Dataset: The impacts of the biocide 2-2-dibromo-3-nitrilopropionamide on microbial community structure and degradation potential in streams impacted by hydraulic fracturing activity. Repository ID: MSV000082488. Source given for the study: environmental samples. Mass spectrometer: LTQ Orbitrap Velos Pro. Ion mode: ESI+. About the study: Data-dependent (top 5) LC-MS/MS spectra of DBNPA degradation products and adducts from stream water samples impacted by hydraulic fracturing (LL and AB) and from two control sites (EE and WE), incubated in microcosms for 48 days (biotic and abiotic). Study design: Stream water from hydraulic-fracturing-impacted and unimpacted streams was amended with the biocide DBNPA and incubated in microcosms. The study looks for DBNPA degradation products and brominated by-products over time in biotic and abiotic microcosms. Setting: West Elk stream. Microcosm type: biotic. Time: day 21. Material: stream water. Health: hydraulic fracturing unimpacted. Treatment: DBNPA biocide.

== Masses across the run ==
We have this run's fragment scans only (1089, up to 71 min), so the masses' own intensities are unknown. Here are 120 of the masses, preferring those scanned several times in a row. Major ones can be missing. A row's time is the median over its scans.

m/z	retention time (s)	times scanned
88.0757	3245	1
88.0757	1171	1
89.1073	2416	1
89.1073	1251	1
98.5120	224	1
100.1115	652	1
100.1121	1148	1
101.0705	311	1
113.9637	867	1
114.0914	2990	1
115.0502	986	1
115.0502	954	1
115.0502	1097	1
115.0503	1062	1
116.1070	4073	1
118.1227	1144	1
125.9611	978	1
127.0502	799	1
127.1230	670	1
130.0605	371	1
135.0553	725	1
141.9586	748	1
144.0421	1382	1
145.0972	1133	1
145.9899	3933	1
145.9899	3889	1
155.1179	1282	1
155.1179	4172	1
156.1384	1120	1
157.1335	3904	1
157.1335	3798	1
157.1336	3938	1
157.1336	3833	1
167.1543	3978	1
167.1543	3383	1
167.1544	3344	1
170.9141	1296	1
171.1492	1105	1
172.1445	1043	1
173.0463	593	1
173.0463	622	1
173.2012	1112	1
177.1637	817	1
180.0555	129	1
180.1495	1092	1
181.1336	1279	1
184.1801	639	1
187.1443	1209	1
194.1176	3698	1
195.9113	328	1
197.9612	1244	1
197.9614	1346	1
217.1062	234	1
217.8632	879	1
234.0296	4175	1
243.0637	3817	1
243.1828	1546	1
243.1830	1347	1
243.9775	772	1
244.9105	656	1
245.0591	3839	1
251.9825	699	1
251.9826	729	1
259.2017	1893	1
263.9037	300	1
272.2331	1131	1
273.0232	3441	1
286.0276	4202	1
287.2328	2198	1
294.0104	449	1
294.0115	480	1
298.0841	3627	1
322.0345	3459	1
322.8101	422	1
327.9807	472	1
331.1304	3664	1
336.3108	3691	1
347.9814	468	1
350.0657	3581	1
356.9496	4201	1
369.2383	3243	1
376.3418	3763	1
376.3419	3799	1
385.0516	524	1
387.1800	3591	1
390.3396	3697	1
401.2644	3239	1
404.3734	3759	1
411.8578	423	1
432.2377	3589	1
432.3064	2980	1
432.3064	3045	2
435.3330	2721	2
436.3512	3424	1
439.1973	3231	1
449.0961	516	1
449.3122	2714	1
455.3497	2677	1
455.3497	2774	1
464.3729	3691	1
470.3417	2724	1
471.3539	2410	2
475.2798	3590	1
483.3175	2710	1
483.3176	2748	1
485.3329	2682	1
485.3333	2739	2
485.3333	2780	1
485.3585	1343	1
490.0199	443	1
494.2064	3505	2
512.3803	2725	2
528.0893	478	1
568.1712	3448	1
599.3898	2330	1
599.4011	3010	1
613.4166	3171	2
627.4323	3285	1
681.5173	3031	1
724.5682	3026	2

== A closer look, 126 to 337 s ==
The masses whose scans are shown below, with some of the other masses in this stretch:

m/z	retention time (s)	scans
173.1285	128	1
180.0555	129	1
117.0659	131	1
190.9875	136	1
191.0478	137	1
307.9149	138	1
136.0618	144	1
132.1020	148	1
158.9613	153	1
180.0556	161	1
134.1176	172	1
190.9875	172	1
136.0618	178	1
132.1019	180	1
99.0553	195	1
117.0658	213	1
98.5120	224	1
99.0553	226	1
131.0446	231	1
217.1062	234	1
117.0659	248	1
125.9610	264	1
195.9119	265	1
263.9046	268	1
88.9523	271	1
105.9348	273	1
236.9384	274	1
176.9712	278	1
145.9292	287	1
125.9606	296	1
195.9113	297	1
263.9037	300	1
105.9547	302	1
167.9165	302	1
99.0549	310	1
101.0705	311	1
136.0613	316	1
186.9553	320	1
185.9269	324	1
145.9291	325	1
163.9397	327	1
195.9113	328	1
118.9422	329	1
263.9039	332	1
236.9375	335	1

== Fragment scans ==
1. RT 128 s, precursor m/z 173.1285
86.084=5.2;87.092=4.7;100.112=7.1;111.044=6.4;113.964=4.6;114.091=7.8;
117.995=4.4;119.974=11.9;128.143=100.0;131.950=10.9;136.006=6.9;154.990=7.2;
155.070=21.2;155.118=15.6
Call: Ion C8H17N2O2+, likely [M+H]+ of C8H16N2O2; structure open. Much of the strong signal is not assigned to this ion.

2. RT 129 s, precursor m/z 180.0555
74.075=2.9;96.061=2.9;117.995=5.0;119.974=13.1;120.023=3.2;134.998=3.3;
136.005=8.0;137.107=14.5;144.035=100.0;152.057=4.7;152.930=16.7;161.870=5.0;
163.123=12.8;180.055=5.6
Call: Neutral losses: 2 H2O to 144.035. Formula: undetermined. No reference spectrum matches.

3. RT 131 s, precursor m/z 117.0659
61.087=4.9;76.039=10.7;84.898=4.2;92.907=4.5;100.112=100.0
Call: Ion formula probably C4H9N2O2+. Much of the strong signal is not assigned to this ion.

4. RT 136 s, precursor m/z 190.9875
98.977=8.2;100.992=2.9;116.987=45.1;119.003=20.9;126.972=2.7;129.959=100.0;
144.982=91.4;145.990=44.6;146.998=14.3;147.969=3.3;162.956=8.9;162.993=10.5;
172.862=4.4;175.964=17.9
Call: Probably not a sample metabolite as such: iron adduct ion, FeC4H9NO4+.

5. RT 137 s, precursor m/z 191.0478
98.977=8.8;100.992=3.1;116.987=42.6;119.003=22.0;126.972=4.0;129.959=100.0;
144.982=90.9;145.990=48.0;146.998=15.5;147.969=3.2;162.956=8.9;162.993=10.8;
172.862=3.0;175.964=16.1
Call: Reads as metal adduct ion.

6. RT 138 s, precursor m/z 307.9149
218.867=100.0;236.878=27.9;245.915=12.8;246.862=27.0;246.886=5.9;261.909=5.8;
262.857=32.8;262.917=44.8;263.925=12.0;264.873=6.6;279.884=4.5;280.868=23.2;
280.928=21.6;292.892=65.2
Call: Reads as inorganic or metal-containing ion.

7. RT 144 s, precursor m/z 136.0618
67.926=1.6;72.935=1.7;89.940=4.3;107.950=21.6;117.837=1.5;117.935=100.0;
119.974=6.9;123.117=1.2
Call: Ion formula probably C5H6N5+. Much of the strong signal is not assigned to this ion.

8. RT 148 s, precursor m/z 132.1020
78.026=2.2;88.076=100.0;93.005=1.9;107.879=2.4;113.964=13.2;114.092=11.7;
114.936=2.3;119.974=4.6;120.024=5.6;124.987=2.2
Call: Ion C6H14NO2+, likely [M+H]+ of C6H13NO2; structure open. This scan alone may not settle the call.
Possible structures for C6H13NO2 [M+H]+ (probability): 13% 4-(2-Hydroxyethyl)morpholine, OCCN1CCOCC1 | 3% N-(1-hydroxyethyl)butanamide, CCCC(=O)NC(C)O | 3% Leucine, CC(C)CC(N)C(=O)O | 81% other
Assigned peaks: 88.076 C4H10NO+ | 114.092 C6H12NO+

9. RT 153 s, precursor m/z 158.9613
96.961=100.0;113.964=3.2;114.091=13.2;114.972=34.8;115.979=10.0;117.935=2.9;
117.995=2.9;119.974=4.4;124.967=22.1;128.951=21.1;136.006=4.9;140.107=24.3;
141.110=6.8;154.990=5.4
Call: Reads as salt cluster ion.

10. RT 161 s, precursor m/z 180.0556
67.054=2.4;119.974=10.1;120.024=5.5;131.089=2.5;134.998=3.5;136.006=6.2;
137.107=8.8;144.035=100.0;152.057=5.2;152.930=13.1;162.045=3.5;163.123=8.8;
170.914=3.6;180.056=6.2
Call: Neutral losses: 2 H2O to 144.035. Formula: undetermined. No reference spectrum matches.

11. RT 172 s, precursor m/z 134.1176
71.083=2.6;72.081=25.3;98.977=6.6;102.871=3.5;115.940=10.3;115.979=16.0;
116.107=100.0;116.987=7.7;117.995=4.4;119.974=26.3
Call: Ion C6H16NO2+, likely [M+H]+ of C6H15NO2; structure open. Class: Organonitrogen compounds. This scan alone may not settle the call.
Assigned peaks: 72.081 C4H10N+ | 116.107 C6H14NO+

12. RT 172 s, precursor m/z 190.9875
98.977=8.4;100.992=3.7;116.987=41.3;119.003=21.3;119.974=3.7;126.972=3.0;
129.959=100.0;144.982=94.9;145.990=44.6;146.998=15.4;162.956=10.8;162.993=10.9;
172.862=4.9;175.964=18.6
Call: Probably not a sample metabolite as such: iron adduct ion, FeC4H9NO4+.

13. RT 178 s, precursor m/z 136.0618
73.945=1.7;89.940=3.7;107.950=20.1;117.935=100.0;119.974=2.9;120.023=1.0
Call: Ion formula probably C5H6N5+. Much of the strong signal is not assigned to this ion.

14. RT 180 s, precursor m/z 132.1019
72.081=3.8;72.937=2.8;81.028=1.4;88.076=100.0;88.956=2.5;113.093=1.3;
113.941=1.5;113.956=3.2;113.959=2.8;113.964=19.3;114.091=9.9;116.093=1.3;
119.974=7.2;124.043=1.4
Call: Ion C6H14NO2+, likely [M+H]+ of C6H13NO2; structure open. This scan alone may not settle the call.
Possible structures for C6H13NO2 [M+H]+ (probability): 37% 4-(2-Hydroxyethyl)morpholine, OCCN1CCOCC1 | 63% other
Assigned peaks: 88.076 C4H10NO+ | 114.091 C6H12NO+

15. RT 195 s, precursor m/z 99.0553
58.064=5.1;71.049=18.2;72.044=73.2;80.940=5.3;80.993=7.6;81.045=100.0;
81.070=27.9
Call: Ion C4H7N2O+, likely [M+H]+ of C4H6N2O; structure open.
Possible structures for C4H6N2O [M+H]+ (probability): 10% 1H-imidazol-5-ylmethanol, OCc1cnc[nH]1 | 9% 4,5-dihydropyrimidin-5-ol, OC1C=NC=NC1 | 3% N-(cyanomethyl)acetamide, CC(=O)NCC#N | 78% other
Assigned peaks: 72.044 C3H6NO+ | 81.045 C4H5N2+

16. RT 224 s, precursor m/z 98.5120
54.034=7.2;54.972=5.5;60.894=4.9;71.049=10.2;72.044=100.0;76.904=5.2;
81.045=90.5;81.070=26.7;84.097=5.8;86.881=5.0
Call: Formula: undetermined. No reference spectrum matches.

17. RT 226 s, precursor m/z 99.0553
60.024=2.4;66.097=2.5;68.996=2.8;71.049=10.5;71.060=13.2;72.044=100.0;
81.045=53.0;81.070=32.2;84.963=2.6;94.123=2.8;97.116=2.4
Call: Ion C4H7N2O+, likely [M+H]+ of C4H6N2O; structure open.
Possible structures for C4H6N2O [M+H]+ (probability): 10% 1H-imidazol-5-ylmethanol, OCc1cnc[nH]1 | 9% 4,5-dihydropyrimidin-5-ol, OC1C=NC=NC1 | 3% N-(cyanomethyl)acetamide, CC(=O)NCC#N | 78% other
Assigned peaks: 71.060 C3H7N2+ | 72.044 C3H6NO+ | 81.045 C4H5N2+

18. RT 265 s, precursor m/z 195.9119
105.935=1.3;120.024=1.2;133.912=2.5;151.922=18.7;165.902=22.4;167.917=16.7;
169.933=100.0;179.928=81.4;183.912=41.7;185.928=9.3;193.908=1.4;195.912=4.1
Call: Reads as inorganic or metal-containing ion.

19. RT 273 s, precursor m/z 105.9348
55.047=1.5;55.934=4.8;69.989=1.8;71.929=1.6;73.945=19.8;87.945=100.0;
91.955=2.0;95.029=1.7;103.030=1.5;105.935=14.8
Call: Reads as inorganic or metal-containing ion.

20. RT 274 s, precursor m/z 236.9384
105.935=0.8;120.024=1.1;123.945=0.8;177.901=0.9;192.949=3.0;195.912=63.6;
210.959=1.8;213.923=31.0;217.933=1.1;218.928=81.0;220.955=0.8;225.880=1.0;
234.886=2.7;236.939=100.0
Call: Reads as inorganic or metal-containing ion.

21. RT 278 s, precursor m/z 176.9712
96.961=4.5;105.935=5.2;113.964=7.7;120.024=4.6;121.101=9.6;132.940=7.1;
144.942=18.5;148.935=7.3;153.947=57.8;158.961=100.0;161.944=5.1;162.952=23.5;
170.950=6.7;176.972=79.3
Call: Ion formula probably CH7O6P2+. Class: Organic phosphonic acids and derivatives.
Possible structures for CH6O6P2 [M+H]+ (probability): 49% Medronic acid, O=P(O)(O)CP(=O)(O)O | 51% other
Assigned peaks: 158.961 CH5O5P2+ | 176.972 precursor

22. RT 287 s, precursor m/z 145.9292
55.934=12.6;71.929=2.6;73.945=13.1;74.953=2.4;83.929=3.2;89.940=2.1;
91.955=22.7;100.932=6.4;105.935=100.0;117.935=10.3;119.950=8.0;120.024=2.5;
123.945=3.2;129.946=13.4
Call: Reads as inorganic or metal-containing ion.

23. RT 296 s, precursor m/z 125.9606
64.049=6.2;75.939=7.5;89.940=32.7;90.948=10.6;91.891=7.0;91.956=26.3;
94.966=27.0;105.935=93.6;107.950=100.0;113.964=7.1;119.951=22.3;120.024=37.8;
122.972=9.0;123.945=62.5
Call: Reads as inorganic or metal-containing ion.

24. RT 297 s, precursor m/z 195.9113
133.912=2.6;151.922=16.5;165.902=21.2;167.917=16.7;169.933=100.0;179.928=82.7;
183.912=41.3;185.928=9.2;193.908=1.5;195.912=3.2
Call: Reads as inorganic or metal-containing ion.

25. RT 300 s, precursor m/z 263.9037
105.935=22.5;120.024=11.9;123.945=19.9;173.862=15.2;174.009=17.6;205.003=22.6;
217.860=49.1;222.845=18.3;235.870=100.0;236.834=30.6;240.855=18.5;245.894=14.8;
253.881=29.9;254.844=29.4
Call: Reads as inorganic or metal-containing ion.

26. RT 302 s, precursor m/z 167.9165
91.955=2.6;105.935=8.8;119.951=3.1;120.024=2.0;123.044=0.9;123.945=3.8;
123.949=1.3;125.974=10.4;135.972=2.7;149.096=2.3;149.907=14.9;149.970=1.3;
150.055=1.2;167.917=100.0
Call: Neutral losses: H2O to 149.907. Formula: undetermined. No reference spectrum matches.

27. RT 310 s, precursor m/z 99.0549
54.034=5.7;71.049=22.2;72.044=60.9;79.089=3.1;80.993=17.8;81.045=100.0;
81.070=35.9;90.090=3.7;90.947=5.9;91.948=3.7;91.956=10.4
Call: Ion C4H7N2O+, likely [M+H]+ of C4H6N2O; structure open.
Possible structures for C4H6N2O [M+H]+ (probability): 11% 1H-imidazol-5-ylmethanol, OCc1cnc[nH]1 | 9% 4,5-dihydropyrimidin-5-ol, OC1C=NC=NC1 | 3% N-(cyanomethyl)acetamide, CC(=O)NCC#N | 77% other
Assigned peaks: 54.034 C3H4N+ | 72.044 C3H6NO+ | 81.045 C4H5N2+

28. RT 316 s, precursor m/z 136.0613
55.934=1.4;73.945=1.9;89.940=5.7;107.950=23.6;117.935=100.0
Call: Ion formula probably C5H6N5+. Much of the strong signal is not assigned to this ion.

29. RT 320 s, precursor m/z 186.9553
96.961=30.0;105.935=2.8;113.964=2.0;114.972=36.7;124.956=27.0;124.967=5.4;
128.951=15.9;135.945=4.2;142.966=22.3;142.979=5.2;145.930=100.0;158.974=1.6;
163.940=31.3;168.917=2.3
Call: Reads as inorganic or metal-containing ion.

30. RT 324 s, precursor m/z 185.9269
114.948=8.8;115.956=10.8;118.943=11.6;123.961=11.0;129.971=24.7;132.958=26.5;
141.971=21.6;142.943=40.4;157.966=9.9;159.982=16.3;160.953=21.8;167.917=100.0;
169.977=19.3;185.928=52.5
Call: Reads as inorganic or metal-containing ion.

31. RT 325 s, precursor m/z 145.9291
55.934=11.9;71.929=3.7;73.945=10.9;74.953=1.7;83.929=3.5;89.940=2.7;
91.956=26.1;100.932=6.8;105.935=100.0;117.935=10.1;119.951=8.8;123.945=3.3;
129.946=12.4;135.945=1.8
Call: Reads as inorganic or metal-containing ion.

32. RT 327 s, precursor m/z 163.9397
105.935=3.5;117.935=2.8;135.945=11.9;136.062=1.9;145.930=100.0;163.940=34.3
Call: Reads as inorganic or metal-containing ion.

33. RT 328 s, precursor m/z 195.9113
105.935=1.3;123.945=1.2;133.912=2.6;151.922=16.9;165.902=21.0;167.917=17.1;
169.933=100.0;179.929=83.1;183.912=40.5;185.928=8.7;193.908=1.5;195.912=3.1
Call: Reads as inorganic or metal-containing ion.

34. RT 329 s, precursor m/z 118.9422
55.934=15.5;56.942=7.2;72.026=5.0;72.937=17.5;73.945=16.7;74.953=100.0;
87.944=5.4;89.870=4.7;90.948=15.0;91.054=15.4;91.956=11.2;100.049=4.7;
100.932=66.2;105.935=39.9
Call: Reads as inorganic or metal-containing ion.

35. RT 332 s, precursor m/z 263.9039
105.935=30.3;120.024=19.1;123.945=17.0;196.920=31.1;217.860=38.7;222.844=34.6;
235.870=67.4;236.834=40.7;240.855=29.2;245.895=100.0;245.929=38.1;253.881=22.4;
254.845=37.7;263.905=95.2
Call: Reads as inorganic or metal-containing ion. This scan alone may not settle the call.

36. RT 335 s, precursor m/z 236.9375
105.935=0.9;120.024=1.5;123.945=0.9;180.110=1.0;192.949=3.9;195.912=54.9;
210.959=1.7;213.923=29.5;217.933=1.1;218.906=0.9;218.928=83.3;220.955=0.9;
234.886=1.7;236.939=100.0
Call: Reads as inorganic or metal-containing ion.

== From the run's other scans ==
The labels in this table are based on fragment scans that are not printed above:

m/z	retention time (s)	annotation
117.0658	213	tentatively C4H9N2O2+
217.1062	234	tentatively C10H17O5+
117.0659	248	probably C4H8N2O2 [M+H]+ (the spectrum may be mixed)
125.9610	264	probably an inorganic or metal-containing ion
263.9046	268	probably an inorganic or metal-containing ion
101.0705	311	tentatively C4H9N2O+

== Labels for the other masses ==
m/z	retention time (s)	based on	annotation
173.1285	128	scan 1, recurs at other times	probably C8H16N2O2 [M+H]+ (the spectrum may be mixed) (perhaps background, or a peak's tail)
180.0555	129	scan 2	no label
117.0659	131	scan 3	tentatively C4H9N2O2+ (the spectrum may be mixed)
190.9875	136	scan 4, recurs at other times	probably an iron adduct ion (perhaps background, or a peak's tail)
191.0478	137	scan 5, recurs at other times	probably a metal adduct ion (perhaps background, or a peak's tail)
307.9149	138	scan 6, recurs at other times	probably an inorganic or metal-containing ion (perhaps background, or a peak's tail)
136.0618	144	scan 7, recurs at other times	tentatively C5H6N5+ (the spectrum may be mixed) (perhaps background, or a peak's tail)
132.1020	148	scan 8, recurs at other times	probably C6H13NO2 [M+H]+ (perhaps background, or a peak's tail)
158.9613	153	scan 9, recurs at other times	probably a salt cluster ion (perhaps background, or a peak's tail)
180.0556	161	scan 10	no label
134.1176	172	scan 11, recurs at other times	probably C6H15NO2 [M+H]+ (perhaps background, or a peak's tail)
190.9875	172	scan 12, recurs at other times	probably an iron adduct ion (perhaps background, or a peak's tail)
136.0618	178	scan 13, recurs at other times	tentatively C5H6N5+ (the spectrum may be mixed) (perhaps background, or a peak's tail)
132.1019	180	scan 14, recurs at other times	probably C6H13NO2 [M+H]+ (perhaps background, or a peak's tail)
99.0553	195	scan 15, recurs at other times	probably C4H6N2O [M+H]+ (perhaps background, or a peak's tail)
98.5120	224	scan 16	no label
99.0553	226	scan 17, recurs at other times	probably C4H6N2O [M+H]+ (perhaps background, or a peak's tail)
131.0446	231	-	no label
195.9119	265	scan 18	probably an inorganic or metal-containing ion
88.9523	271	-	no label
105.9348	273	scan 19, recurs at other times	probably an inorganic or metal-containing ion (perhaps background, or a peak's tail)
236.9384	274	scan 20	probably an inorganic or metal-containing ion
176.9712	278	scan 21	tentatively CH7O6P2+
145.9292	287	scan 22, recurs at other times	probably an inorganic or metal-containing ion (perhaps background, or a peak's tail)
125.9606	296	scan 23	probably an inorganic or metal-containing ion
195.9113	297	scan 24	probably an inorganic or metal-containing ion
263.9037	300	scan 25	probably an inorganic or metal-containing ion
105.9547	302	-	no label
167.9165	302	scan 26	no label
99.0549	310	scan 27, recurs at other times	probably C4H6N2O [M+H]+ (perhaps background, or a peak's tail)
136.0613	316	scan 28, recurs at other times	tentatively C5H6N5+ (the spectrum may be mixed) (perhaps background, or a peak's tail)
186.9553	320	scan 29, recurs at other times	probably an inorganic or metal-containing ion (perhaps background, or a peak's tail)
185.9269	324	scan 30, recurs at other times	probably an inorganic or metal-containing ion (perhaps background, or a peak's tail)
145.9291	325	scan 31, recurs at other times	probably an inorganic or metal-containing ion (perhaps background, or a peak's tail)
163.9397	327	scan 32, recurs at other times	probably an inorganic or metal-containing ion (perhaps background, or a peak's tail)
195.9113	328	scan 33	probably an inorganic or metal-containing ion
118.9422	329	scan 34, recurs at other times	probably an inorganic or metal-containing ion (perhaps background, or a peak's tail)
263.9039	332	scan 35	probably an inorganic or metal-containing ion
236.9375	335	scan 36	probably an inorganic or metal-containing ion